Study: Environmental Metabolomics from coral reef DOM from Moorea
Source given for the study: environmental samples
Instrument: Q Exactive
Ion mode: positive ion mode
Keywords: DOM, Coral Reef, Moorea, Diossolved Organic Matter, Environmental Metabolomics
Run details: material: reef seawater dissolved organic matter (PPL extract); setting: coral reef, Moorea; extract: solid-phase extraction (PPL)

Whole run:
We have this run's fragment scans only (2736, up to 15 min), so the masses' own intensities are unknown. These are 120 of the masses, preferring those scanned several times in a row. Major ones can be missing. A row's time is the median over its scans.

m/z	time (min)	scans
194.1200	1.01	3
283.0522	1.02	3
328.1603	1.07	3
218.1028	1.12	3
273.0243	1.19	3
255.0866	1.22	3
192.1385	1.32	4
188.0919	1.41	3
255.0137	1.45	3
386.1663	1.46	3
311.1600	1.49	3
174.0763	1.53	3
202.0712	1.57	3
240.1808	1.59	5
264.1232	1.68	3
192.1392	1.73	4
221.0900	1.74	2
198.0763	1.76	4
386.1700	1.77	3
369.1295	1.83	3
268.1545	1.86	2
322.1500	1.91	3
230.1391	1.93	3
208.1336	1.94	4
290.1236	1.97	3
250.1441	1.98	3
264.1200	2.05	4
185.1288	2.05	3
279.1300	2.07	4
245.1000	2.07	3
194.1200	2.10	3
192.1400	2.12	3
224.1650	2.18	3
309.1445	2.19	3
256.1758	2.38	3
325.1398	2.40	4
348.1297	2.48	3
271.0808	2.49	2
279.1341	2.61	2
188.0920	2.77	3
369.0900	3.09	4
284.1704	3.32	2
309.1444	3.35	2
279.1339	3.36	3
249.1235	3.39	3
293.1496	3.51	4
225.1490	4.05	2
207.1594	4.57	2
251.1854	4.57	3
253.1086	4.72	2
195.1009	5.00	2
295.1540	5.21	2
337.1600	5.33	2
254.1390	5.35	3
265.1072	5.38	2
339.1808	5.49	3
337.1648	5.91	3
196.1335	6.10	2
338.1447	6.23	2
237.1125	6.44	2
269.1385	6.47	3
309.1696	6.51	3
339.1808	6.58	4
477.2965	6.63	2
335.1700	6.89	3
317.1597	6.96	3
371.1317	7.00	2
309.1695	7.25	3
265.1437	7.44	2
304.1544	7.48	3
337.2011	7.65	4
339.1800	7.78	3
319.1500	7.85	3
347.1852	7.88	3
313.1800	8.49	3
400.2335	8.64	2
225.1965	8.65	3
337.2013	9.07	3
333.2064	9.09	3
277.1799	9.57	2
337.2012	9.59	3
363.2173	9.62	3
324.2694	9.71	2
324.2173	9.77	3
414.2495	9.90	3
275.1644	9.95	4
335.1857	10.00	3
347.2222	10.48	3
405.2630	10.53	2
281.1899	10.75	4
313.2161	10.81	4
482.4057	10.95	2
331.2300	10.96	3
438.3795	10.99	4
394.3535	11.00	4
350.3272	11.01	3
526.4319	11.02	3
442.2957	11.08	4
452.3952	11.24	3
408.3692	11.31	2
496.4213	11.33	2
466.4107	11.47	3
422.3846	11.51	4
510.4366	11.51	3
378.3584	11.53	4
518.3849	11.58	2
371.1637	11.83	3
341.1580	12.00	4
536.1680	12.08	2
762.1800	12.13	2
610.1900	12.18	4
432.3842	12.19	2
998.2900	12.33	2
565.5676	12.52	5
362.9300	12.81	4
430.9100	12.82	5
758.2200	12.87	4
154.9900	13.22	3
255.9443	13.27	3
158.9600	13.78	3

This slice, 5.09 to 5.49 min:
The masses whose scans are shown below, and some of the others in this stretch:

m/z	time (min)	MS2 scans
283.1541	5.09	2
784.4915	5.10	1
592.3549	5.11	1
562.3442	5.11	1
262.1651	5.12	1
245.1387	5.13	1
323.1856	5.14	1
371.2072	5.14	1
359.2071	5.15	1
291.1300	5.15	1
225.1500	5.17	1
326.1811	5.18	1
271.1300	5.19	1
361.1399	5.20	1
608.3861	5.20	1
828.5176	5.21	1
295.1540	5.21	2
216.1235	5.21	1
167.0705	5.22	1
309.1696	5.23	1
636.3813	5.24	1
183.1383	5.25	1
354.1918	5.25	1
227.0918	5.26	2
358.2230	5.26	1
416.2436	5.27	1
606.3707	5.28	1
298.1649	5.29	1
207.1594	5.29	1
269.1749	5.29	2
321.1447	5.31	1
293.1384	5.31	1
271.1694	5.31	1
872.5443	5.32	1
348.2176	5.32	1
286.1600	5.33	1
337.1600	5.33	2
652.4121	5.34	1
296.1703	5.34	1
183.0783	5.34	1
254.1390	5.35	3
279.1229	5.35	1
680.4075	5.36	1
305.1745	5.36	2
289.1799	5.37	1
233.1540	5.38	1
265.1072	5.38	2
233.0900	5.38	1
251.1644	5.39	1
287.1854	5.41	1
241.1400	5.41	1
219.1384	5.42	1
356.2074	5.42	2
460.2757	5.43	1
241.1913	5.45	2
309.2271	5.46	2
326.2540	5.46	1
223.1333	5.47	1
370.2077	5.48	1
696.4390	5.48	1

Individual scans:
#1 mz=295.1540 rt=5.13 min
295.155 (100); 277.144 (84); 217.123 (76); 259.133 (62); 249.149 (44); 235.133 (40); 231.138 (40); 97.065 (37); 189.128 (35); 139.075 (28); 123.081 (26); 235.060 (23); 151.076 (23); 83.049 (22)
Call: The ion is C16H23O5+.
Peak formulas, by exact mass:
295.155 C16H23O5+ (precursor)
277.144 C16H21O4+ (loss of H2O)
259.133 C16H19O3+ (loss of 2 H2O)
249.149 C15H21O3+ (loss of CH2O2)
235.133 C14H19O3+ (loss of C2H4O2)
231.138 C15H19O2+ (loss of CH2O2 + H2O)
217.123 C14H17O2+ (loss of C2H6O3)
189.128 C13H17O+
151.076 C9H11O2+
139.075 C8H11O2+
123.081 C8H11O+
97.065 C6H9O+
83.049 C5H7O+

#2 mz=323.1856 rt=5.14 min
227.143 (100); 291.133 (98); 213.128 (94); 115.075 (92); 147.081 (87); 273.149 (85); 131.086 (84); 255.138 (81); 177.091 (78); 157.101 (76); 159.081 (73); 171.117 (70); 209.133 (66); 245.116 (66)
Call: C18H27O5+; most likely C18H26O5 as [M+H]+. No structure assigned.
Peak formulas, by exact mass:
273.149 C17H21O3+
255.138 C17H19O2+
227.143 C16H19O+
213.128 C15H17O+
209.133 C16H17+
177.091 C11H13O2+
171.117 C13H15+
159.081 C11H11O+
157.101 C12H13+
147.081 C10H11O+
115.075 C6H11O2+

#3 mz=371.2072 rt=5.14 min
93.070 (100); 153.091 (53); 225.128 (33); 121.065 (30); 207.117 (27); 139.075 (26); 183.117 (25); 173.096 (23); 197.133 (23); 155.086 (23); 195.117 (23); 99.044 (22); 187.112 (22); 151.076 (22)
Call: Tentative composition C19H31O7+.
Peak formulas, by exact mass:
225.128 C16H17O+
207.117 C16H15+
197.133 C15H17+
195.117 C15H15+
187.112 C13H15O+
183.117 C14H15+
173.096 C12H13O+
155.086 C12H11+
153.091 C9H13O2+
151.076 C9H11O2+
139.075 C8H11O2+
121.065 C8H9O+
99.044 C5H7O2+
93.070 C7H9+

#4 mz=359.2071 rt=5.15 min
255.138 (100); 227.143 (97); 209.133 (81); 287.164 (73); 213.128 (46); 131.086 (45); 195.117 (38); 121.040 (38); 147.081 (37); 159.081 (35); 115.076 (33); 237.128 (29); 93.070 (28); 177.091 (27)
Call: Tentative composition C18H31O7+.
Peak formulas, by exact mass:
287.164 C18H23O3+
255.138 C17H19O2+
227.143 C16H19O+
213.128 C15H17O+
209.133 C16H17+
195.117 C15H15+
177.091 C11H13O2+
159.081 C11H11O+
147.081 C10H11O+
115.076 C6H11O2+
93.070 C7H9+

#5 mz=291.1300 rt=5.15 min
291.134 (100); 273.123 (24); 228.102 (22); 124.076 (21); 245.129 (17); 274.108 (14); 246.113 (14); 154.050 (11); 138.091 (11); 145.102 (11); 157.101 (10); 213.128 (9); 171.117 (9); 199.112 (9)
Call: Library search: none. No formula scored well. Small ions: 154.050 C7H8NO3+, 138.091 C8H12NO+, 124.076 C7H10NO+.

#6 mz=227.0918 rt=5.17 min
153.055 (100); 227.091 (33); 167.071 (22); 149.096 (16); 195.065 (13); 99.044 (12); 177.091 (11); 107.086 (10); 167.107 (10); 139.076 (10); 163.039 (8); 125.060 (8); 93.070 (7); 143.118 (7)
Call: C11H15O5+; most likely C11H14O5 as [M+H]+. No structure assigned.
Peak formulas, by exact mass:
227.091 C11H15O5+ (precursor)
195.065 C10H11O4+ (loss of CH4O)
167.071 C9H11O3+ (loss of C2H4O2)
163.039 C9H7O3+
153.055 C8H9O3+ (loss of C3H6O2)
149.096 C10H13O+ (loss of CH2O4)
139.076 C8H11O2+ (loss of C3H4O3)
125.060 C7H9O2+
107.086 C8H11+
99.044 C5H7O2+
93.070 C7H9+

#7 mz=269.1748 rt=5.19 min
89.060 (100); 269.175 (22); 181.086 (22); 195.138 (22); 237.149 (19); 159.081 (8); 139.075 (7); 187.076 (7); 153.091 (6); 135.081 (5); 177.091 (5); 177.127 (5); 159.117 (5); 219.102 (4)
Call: C15H25O4+; most likely C15H24O4 as [M+H]+. No structure assigned.
Peak formulas, by exact mass:
269.175 C15H25O4+ (precursor)
237.149 C14H21O3+ (loss of CH4O)
195.138 C12H19O2+ (loss of C3H6O2)
181.086 C10H13O3+ (loss of C5H12O)
177.127 C12H17O+ (loss of C3H8O3)
159.117 C12H15+
153.091 C9H13O2+
139.075 C8H11O2+
135.081 C9H11O+

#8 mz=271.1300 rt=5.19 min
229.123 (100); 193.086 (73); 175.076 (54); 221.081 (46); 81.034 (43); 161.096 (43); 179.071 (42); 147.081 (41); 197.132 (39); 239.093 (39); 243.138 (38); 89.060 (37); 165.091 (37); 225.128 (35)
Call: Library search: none. No formula scored well. Small ions: 165.091 C10H13O2+, 89.060 C4H9O2+, 81.034 C5H5O+. Often a marker: 89.060 (polyethylene glycol unit); isomers are possible.

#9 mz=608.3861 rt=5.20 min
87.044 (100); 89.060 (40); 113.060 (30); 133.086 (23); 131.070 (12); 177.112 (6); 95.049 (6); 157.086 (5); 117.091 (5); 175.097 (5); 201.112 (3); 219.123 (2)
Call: [M+NH4]+ of C26H54O14, probably HO-PEG13-OH, OCCOCCOCCOCCOCCOCCOCCOCCOCCOCCOCCOCCOCCO.
Chance of each structure for C26H54O14 [M+NH4]+:
HO-PEG13-OH, OCCOCCOCCOCCOCCOCCOCCOCCOCCOCCOCCOCCOCCO, p=0.79
not listed, p=0.21
Peak formulas, by exact mass:
177.112 C8H17O4+
175.097 C8H15O4+
157.086 C8H13O3+
133.086 C6H13O3+
131.070 C6H11O3+
117.091 C6H13O2+
113.060 C6H9O2+
95.049 C6H7O+
89.060 C4H9O2+
87.044 C4H7O2+

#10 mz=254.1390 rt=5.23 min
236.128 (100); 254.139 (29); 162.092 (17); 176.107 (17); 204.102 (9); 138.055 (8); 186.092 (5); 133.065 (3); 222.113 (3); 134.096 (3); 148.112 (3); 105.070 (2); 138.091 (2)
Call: C13H20NO4+; most likely C13H19NO4 as [M+H]+. No structure assigned.
Peak formulas, by exact mass:
254.139 C13H20NO4+ (precursor)
236.128 C13H18NO3+ (loss of H2O)
204.102 C12H14NO2+
186.092 C12H12NO+
176.107 C11H14NO+ (loss of C2H6O3)
162.092 C10H12NO+ (loss of C3H8O3)
138.055 C7H8NO2+

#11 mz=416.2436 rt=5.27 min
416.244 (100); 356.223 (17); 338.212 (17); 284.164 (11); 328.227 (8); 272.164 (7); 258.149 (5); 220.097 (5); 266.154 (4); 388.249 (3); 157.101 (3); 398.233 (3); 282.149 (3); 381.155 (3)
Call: The ion is C24H34NO5+.
Peak formulas, by exact mass:
416.244 C24H34NO5+ (precursor)
398.233 C24H32NO4+ (loss of H2O)
388.249 C23H34NO4+ (loss of CO)
356.223 C22H30NO3+ (loss of C2H4O2)
338.212 C22H28NO2+ (loss of C2H6O3)
328.227 C21H30NO2+ (loss of C3H4O3)
284.164 C18H22NO2+
282.149 C18H20NO2+
272.164 C17H22NO2+
266.154 C18H20NO+
258.149 C16H20NO2+
220.097 C12H14NO3+
157.101 C12H13+

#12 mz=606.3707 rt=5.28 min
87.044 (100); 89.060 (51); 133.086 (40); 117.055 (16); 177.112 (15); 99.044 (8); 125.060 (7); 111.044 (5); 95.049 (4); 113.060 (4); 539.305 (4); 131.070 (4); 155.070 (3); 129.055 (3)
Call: C26H56NO14+; most likely C26H52O14 as [M+NH4]+. No structure assigned. Likely class: Carboxylic acids and derivatives.
Chance of each structure for C26H52O14 [M+NH4]+:
CC(=O)OCCOCCOCCOCCOCCOCCOCCOCCOCCOCCOCCOCCO (in silico), p=0.23
not listed, p=0.77
Peak formulas, by exact mass:
177.112 C8H17O4+
133.086 C6H13O3+
125.060 C7H9O2+
117.055 C5H9O3+
113.060 C6H9O2+
111.044 C6H7O2+
99.044 C5H7O2+
95.049 C6H7O+
89.060 C4H9O2+
87.044 C4H7O2+

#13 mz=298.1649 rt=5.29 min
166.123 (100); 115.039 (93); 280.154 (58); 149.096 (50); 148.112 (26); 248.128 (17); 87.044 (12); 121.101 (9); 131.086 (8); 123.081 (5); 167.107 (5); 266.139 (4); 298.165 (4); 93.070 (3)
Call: The ion is C15H24NO5+.
Peak formulas, by exact mass:
298.165 C15H24NO5+ (precursor)
280.154 C15H22NO4+ (loss of H2O)
248.128 C14H18NO3+
167.107 C10H15O2+
166.123 C10H16NO+
149.096 C10H13O+
148.112 C10H14N+
123.081 C8H11O+
121.101 C9H13+
115.039 C5H7O3+
87.044 C4H7O2+

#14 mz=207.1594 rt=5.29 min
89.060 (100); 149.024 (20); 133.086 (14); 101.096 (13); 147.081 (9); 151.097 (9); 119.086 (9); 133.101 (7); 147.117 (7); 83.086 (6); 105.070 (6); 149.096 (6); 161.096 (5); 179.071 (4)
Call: [M+H]+ of C10H22O4; a weak lead is Triethylene glycol monobutyl ether, CCCCOCCOCCOCCO or something close to it. Likely class: Organooxygen compounds.
Peak formulas, by exact mass:
151.097 C6H15O4+ (loss of C4H8)
133.086 C6H13O3+ (loss of C4H10O)
119.086 C9H11+
105.070 C8H9+
101.096 C6H13O+
89.060 C4H9O2+
83.086 C6H11+

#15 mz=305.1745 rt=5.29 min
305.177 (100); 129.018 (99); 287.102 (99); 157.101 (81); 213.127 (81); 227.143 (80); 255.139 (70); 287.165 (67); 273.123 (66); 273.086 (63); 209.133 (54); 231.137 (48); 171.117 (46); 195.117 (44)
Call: Tentative composition C18H25O4+.
Peak formulas, by exact mass:
305.177 C18H25O4+ (precursor)
287.165 C18H23O3+ (loss of H2O)
255.139 C17H19O2+
227.143 C16H19O+ (loss of C2H6O3)
213.127 C15H17O+ (loss of C3H8O3)
209.133 C16H17+
195.117 C15H15+
171.117 C13H15+
157.101 C12H13+
129.018 C5H5O4+

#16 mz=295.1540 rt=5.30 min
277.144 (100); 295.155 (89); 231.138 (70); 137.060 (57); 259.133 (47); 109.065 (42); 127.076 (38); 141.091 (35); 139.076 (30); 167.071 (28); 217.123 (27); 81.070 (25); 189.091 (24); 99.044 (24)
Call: The ion is C16H23O5+.
Chance of each structure for C16H22O5 [M+H]+:
CC1=C(C=O)OC2OC3(C)CCC4C(C)CCC1C24OO3, p=0.08
C=C1C(=O)OC2OC3(C)CCC4C(C)CCC1(C)C24OO3, p=0.06
CC1CCC2C(C)C(=O)OC3OC4(C)CCC1C32C(=O)O4, p=0.04
not listed, p=0.82
Peak formulas, by exact mass:
295.155 C16H23O5+ (precursor)
277.144 C16H21O4+ (loss of H2O)
259.133 C16H19O3+ (loss of 2 H2O)
231.138 C15H19O2+ (loss of CH2O2 + H2O)
217.123 C14H17O2+ (loss of C2H6O3)
189.091 C12H13O2+
167.071 C9H11O3+
141.091 C8H13O2+
139.076 C8H11O2+
137.060 C8H9O2+
127.076 C7H11O2+
109.065 C7H9O+
99.044 C5H7O2+
81.070 C6H9+

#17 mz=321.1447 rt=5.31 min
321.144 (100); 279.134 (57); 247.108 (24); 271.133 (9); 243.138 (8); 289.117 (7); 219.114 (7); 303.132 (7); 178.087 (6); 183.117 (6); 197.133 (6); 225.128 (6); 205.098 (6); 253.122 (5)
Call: Tentative composition C16H21N2O5+.
Peak formulas, by exact mass:
321.144 C16H21N2O5+ (precursor)
279.134 C14H19N2O4+ (loss of C2H2O)
247.108 C13H15N2O3+ (loss of C3H6O2)
219.114 C12H15N2O2+
205.098 C11H13N2O2+
197.133 C15H17+
183.117 C14H15+
178.087 C10H12NO2+

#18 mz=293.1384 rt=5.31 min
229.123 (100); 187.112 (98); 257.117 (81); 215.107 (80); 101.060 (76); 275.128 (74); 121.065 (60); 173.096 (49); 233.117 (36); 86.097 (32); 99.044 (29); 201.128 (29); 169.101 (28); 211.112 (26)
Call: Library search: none. No formula scored well. Precursor loses H2O to 275.128, 2 H2O to 257.117, C2H4O2 to 233.117, CH2O2 + H2O to 229.123. Small ions: 169.101 C13H13+, 121.065 C8H9O+, 101.060 C5H9O2+, 99.044 C5H7O2+, 86.097 C5H12N+. Often a marker: 86.097 (leucine or isoleucine immonium); isomers are possible.

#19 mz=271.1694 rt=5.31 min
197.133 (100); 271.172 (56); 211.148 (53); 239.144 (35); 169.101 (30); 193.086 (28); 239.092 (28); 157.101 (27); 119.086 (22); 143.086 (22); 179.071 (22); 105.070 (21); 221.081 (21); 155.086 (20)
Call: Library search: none. Tentative formulas, best first: C18H23O2+ 0.56. If C18H23O2+: fragments: 239.144 C17H19O+, 211.148 C16H19+, 197.133 C15H17+, 169.101 C13H13+, 157.101 C12H13+, 155.086 C12H11+, 143.086 C11H11+, 119.086 C9H11+, 105.070 C8H9+. Precursor loses CH4O to 239.144, C2H4O2 to 211.148.

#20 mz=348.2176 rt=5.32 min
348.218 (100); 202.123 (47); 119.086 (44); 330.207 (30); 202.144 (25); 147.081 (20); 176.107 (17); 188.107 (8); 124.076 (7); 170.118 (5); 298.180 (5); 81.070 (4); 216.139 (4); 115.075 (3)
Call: C20H30NO4+; most likely C20H29NO4 as [M+H]+. No structure assigned.
Peak formulas, by exact mass:
348.218 C20H30NO4+ (precursor)
330.207 C20H28NO3+ (loss of H2O)
298.180 C19H24NO2+
216.139 C14H18NO+
202.144 C10H20NO3+
202.123 C13H16NO+
188.107 C12H14NO+
176.107 C11H14NO+
170.118 C9H16NO2+
147.081 C10H11O+
124.076 C7H10NO+
119.086 C9H11+
115.075 C6H11O2+
81.070 C6H9+

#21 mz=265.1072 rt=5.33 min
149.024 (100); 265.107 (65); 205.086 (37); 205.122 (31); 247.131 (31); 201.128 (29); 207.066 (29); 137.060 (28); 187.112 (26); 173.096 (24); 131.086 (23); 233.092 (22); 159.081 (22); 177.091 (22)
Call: The ion is C14H17O5+.
Peak formulas, by exact mass:
265.107 C14H17O5+ (precursor)
207.066 C11H11O4+ (loss of C3H6O)
205.086 C12H13O3+ (loss of C2H4O2)
187.112 C13H15O+ (loss of CH2O4)
177.091 C11H13O2+ (loss of C3H4O3)
173.096 C12H13O+ (loss of C2H4O4)
159.081 C11H11O+
149.024 C8H5O3+
137.060 C8H9O2+

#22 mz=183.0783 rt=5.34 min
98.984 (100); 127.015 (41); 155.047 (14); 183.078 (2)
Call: Best structure, with high confidence: Triethyl phosphate, CCOP(=O)(OCC)OCC (C6H15O4P, [M+H]+). Likely class: Organic phosphoric acids and derivatives.
Chance of each structure for C6H15O4P [M+H]+:
Triethyl phosphate, CCOP(=O)(OCC)OCC, p=0.98
not listed, p=0.02
Peak formulas, by exact mass:
183.078 C6H16O4P+ (precursor)
155.047 C4H12O4P+ (loss of C2H4)
127.015 C2H8O4P+ (loss of C4H8)
98.984 H4O4P+ (loss of C6H12)

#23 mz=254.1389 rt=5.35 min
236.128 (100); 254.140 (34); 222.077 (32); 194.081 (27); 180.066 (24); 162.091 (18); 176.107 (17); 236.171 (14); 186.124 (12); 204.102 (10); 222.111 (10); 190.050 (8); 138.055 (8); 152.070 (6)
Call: C13H20NO4+; most likely C13H19NO4 as [M+H]+. No structure assigned.
Peak formulas, by exact mass:
254.140 C13H20NO4+ (precursor)
236.128 C13H18NO3+ (loss of H2O)
204.102 C12H14NO2+
194.081 C10H12NO3+ (loss of C3H8O)
180.066 C9H10NO3+ (loss of C4H10O)
176.107 C11H14NO+ (loss of C2H6O3)
162.091 C10H12NO+ (loss of C3H8O3)
152.070 C8H10NO2+
138.055 C7H8NO2+

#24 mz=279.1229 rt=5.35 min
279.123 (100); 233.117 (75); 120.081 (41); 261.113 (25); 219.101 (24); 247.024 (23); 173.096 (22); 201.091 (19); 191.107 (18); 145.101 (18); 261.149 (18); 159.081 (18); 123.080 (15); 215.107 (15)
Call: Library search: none. No formula scored well. Precursor loses H2O to 261.113, CH2O2 to 233.117, C2H4O2 to 219.101, CH2O2 + H2O to 215.107. Small ions: 123.080 C8H11O+, 120.081 C8H10N+. Often a marker: 120.081 (phenylalanine immonium); isomers are possible.

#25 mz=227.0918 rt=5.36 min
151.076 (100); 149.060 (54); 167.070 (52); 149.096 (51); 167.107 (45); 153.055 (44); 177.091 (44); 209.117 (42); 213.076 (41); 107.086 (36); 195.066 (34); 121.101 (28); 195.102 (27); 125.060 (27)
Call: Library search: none. No formula scored well. Precursor loses CH4O to 195.066, C2H4O2 to 167.070. Small ions: 153.055 C8H9O3+, 149.096 C10H13O+, 125.060 C7H9O2+, 121.101 C9H13+, 107.086 C8H11+.

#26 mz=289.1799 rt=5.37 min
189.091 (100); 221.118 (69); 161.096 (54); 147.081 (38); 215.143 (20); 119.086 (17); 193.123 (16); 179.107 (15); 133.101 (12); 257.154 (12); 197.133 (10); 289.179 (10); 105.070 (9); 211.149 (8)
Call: The ion is C18H25O3+.
Peak formulas, by exact mass:
289.179 C18H25O3+ (precursor)
257.154 C17H21O2+ (loss of CH4O)
221.118 C13H17O3+ (loss of C5H8)
215.143 C15H19O+ (loss of C3H6O2)
211.149 C16H19+ (loss of C2H6O3)
197.133 C15H17+ (loss of C3H8O3)
193.123 C12H17O2+ (loss of C6H8O)
189.091 C12H13O2+
179.107 C11H15O2+
161.096 C11H13O+
147.081 C10H11O+
133.101 C10H13+
119.086 C9H11+
105.070 C8H9+

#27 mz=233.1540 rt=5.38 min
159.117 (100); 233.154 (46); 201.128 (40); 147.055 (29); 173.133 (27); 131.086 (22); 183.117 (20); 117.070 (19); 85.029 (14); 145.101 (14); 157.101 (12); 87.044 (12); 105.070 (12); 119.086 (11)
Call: The ion is C15H21O2+.
Peak formulas, by exact mass:
233.154 C15H21O2+ (precursor)
201.128 C14H17O+ (loss of CH4O)
183.117 C14H15+
173.133 C13H17+ (loss of C2H4O2)
159.117 C12H15+ (loss of C3H6O2)
157.101 C12H13+ (loss of C3H8O2)
119.086 C9H11+
117.070 C9H9+
105.070 C8H9+
87.044 C4H7O2+
85.029 C4H5O2+

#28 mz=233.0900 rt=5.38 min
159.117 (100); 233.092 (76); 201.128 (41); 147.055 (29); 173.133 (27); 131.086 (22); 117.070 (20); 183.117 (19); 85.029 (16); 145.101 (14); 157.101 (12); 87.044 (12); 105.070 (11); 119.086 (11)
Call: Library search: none. No formula scored well. Small ions: 105.070 C8H9+, 87.044 C4H7O2+, 85.029 C4H5O2+.

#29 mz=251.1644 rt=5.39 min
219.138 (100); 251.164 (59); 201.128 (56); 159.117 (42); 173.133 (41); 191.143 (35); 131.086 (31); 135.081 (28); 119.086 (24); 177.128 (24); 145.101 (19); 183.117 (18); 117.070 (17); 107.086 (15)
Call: The ion is C15H23O3+.
Peak formulas, by exact mass:
251.164 C15H23O3+ (precursor)
219.138 C14H19O2+ (loss of CH4O)
201.128 C14H17O+
191.143 C13H19O+ (loss of C2H4O2)
183.117 C14H15+
177.128 C12H17O+ (loss of C3H6O2)
173.133 C13H17+ (loss of C2H6O3)
159.117 C12H15+ (loss of C3H8O3)
135.081 C9H11O+
119.086 C9H11+
117.070 C9H9+
107.086 C8H11+

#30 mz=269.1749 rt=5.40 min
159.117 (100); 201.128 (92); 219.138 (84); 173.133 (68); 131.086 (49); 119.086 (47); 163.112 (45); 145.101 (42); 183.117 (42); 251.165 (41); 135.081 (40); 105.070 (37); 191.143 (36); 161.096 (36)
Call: The ion is C15H25O4+.
Peak formulas, by exact mass:
251.165 C15H23O3+ (loss of H2O)
219.138 C14H19O2+
201.128 C14H17O+
191.143 C13H19O+ (loss of C2H6O3)
183.117 C14H15+
173.133 C13H17+
163.112 C11H15O+
159.117 C12H15+
135.081 C9H11O+
119.086 C9H11+
105.070 C8H9+

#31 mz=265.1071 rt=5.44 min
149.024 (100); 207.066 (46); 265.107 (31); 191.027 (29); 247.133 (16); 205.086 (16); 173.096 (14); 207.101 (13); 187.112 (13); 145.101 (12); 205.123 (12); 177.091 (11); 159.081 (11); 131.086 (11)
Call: C14H17O5+; most likely C14H16O5 as [M+H]+. No structure assigned.
Peak formulas, by exact mass:
265.107 C14H17O5+ (precursor)
207.101 C12H15O3+ (loss of C2H2O2)
207.066 C11H11O4+ (loss of C3H6O)
205.086 C12H13O3+ (loss of C2H4O2)
187.112 C13H15O+ (loss of CH2O4)
177.091 C11H13O2+ (loss of C3H4O3)
173.096 C12H13O+ (loss of C2H4O4)
159.081 C11H11O+
149.024 C8H5O3+

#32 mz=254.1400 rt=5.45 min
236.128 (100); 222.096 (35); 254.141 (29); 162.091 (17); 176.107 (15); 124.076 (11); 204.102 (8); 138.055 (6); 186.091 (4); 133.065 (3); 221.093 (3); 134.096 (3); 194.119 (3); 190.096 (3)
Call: C13H20NO4+; most likely C13H19NO4 as [M+H]+. No structure assigned.
Peak formulas, by exact mass:
254.141 C13H20NO4+ (precursor)
236.128 C13H18NO3+ (loss of H2O)
204.102 C12H14NO2+
176.107 C11H14NO+ (loss of C2H6O3)
162.091 C10H12NO+ (loss of C3H8O3)
138.055 C7H8NO2+
124.076 C7H10NO+

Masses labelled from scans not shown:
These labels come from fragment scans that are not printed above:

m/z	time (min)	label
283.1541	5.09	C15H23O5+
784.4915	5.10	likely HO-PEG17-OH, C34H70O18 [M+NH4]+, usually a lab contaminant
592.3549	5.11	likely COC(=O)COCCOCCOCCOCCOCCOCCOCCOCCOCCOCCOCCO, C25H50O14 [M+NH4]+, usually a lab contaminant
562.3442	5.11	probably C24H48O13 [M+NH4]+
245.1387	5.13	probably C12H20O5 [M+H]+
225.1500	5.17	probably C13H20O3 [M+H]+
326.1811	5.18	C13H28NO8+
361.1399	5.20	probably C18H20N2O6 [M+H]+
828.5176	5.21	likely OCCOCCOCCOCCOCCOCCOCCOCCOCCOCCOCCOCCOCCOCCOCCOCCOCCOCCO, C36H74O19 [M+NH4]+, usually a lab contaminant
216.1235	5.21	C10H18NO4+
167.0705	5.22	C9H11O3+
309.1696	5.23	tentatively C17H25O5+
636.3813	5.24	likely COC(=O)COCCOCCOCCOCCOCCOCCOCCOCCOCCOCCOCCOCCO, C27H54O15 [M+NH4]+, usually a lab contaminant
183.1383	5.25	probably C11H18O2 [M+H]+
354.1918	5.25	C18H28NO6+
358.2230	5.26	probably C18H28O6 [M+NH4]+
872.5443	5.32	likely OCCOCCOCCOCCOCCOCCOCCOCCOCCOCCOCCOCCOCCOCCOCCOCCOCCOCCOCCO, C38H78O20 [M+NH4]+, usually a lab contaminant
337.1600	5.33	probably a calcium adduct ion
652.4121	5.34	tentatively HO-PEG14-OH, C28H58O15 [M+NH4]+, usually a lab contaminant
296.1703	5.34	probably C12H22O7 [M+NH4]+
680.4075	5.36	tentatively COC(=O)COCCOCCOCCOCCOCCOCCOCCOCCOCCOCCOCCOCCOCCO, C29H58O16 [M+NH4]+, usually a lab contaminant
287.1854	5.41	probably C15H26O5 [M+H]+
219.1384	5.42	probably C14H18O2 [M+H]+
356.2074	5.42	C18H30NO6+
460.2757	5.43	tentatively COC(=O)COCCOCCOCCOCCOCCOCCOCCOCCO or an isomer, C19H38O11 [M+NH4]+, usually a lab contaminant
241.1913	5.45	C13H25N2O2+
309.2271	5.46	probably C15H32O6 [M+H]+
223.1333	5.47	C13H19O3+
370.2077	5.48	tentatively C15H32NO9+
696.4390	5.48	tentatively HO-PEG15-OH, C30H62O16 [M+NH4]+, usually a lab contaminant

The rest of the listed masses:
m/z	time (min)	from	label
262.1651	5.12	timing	probably [M+NH4]+ of the molecule that gives 245.1387 (C12H20O5)
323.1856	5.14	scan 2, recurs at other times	probably C18H26O5 [M+H]+ (perhaps background, or a peak's tail)
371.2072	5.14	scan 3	tentatively C19H31O7+
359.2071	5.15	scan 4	tentatively C18H31O7+
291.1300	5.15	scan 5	unlabelled
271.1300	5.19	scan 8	unlabelled
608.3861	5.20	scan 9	likely HO-PEG13-OH, C26H54O14 [M+NH4]+, usually a lab contaminant
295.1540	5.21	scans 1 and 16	C16H23O5+
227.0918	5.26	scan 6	probably C11H14O5 [M+H]+
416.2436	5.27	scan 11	C24H34NO5+
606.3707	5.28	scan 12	probably C26H52O14 [M+NH4]+
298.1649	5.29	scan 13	C15H24NO5+
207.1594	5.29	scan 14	tentatively Triethylene glycol monobutyl ether or an isomer, C10H22O4 [M+H]+, usually a lab contaminant
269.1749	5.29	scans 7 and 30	probably C15H24O4 [M+H]+
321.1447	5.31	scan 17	tentatively C16H21N2O5+
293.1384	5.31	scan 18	unlabelled
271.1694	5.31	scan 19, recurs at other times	unlabelled (perhaps background, or a peak's tail)
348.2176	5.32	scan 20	probably C20H29NO4 [M+H]+
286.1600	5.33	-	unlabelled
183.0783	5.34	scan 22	Triethyl phosphate, C6H15O4P [M+H]+, usually a lab contaminant
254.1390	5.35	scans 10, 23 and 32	probably C13H19NO4 [M+H]+
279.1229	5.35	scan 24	unlabelled
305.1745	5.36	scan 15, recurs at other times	tentatively C18H25O4+ (perhaps background, or a peak's tail)
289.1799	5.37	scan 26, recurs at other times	C18H25O3+ (perhaps background, or a peak's tail)
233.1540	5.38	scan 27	C15H21O2+
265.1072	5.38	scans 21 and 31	probably C14H16O5 [M+H]+
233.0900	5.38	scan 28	unlabelled
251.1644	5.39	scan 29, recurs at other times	C15H23O3+ (perhaps background, or a peak's tail)
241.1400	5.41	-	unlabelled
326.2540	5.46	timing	probably [M+NH4]+ of the molecule that gives 309.2271 (C15H32O6)

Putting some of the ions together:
- At 5.13 min, 2 masses probably come from one molecule, C12H20O5: 245.1387 [M+H]+ and 262.1651 [M+NH4]+.
- At 5.46 min, 2 masses probably come from one molecule, C15H32O6: 309.2271 [M+H]+ and 326.2540 [M+NH4]+.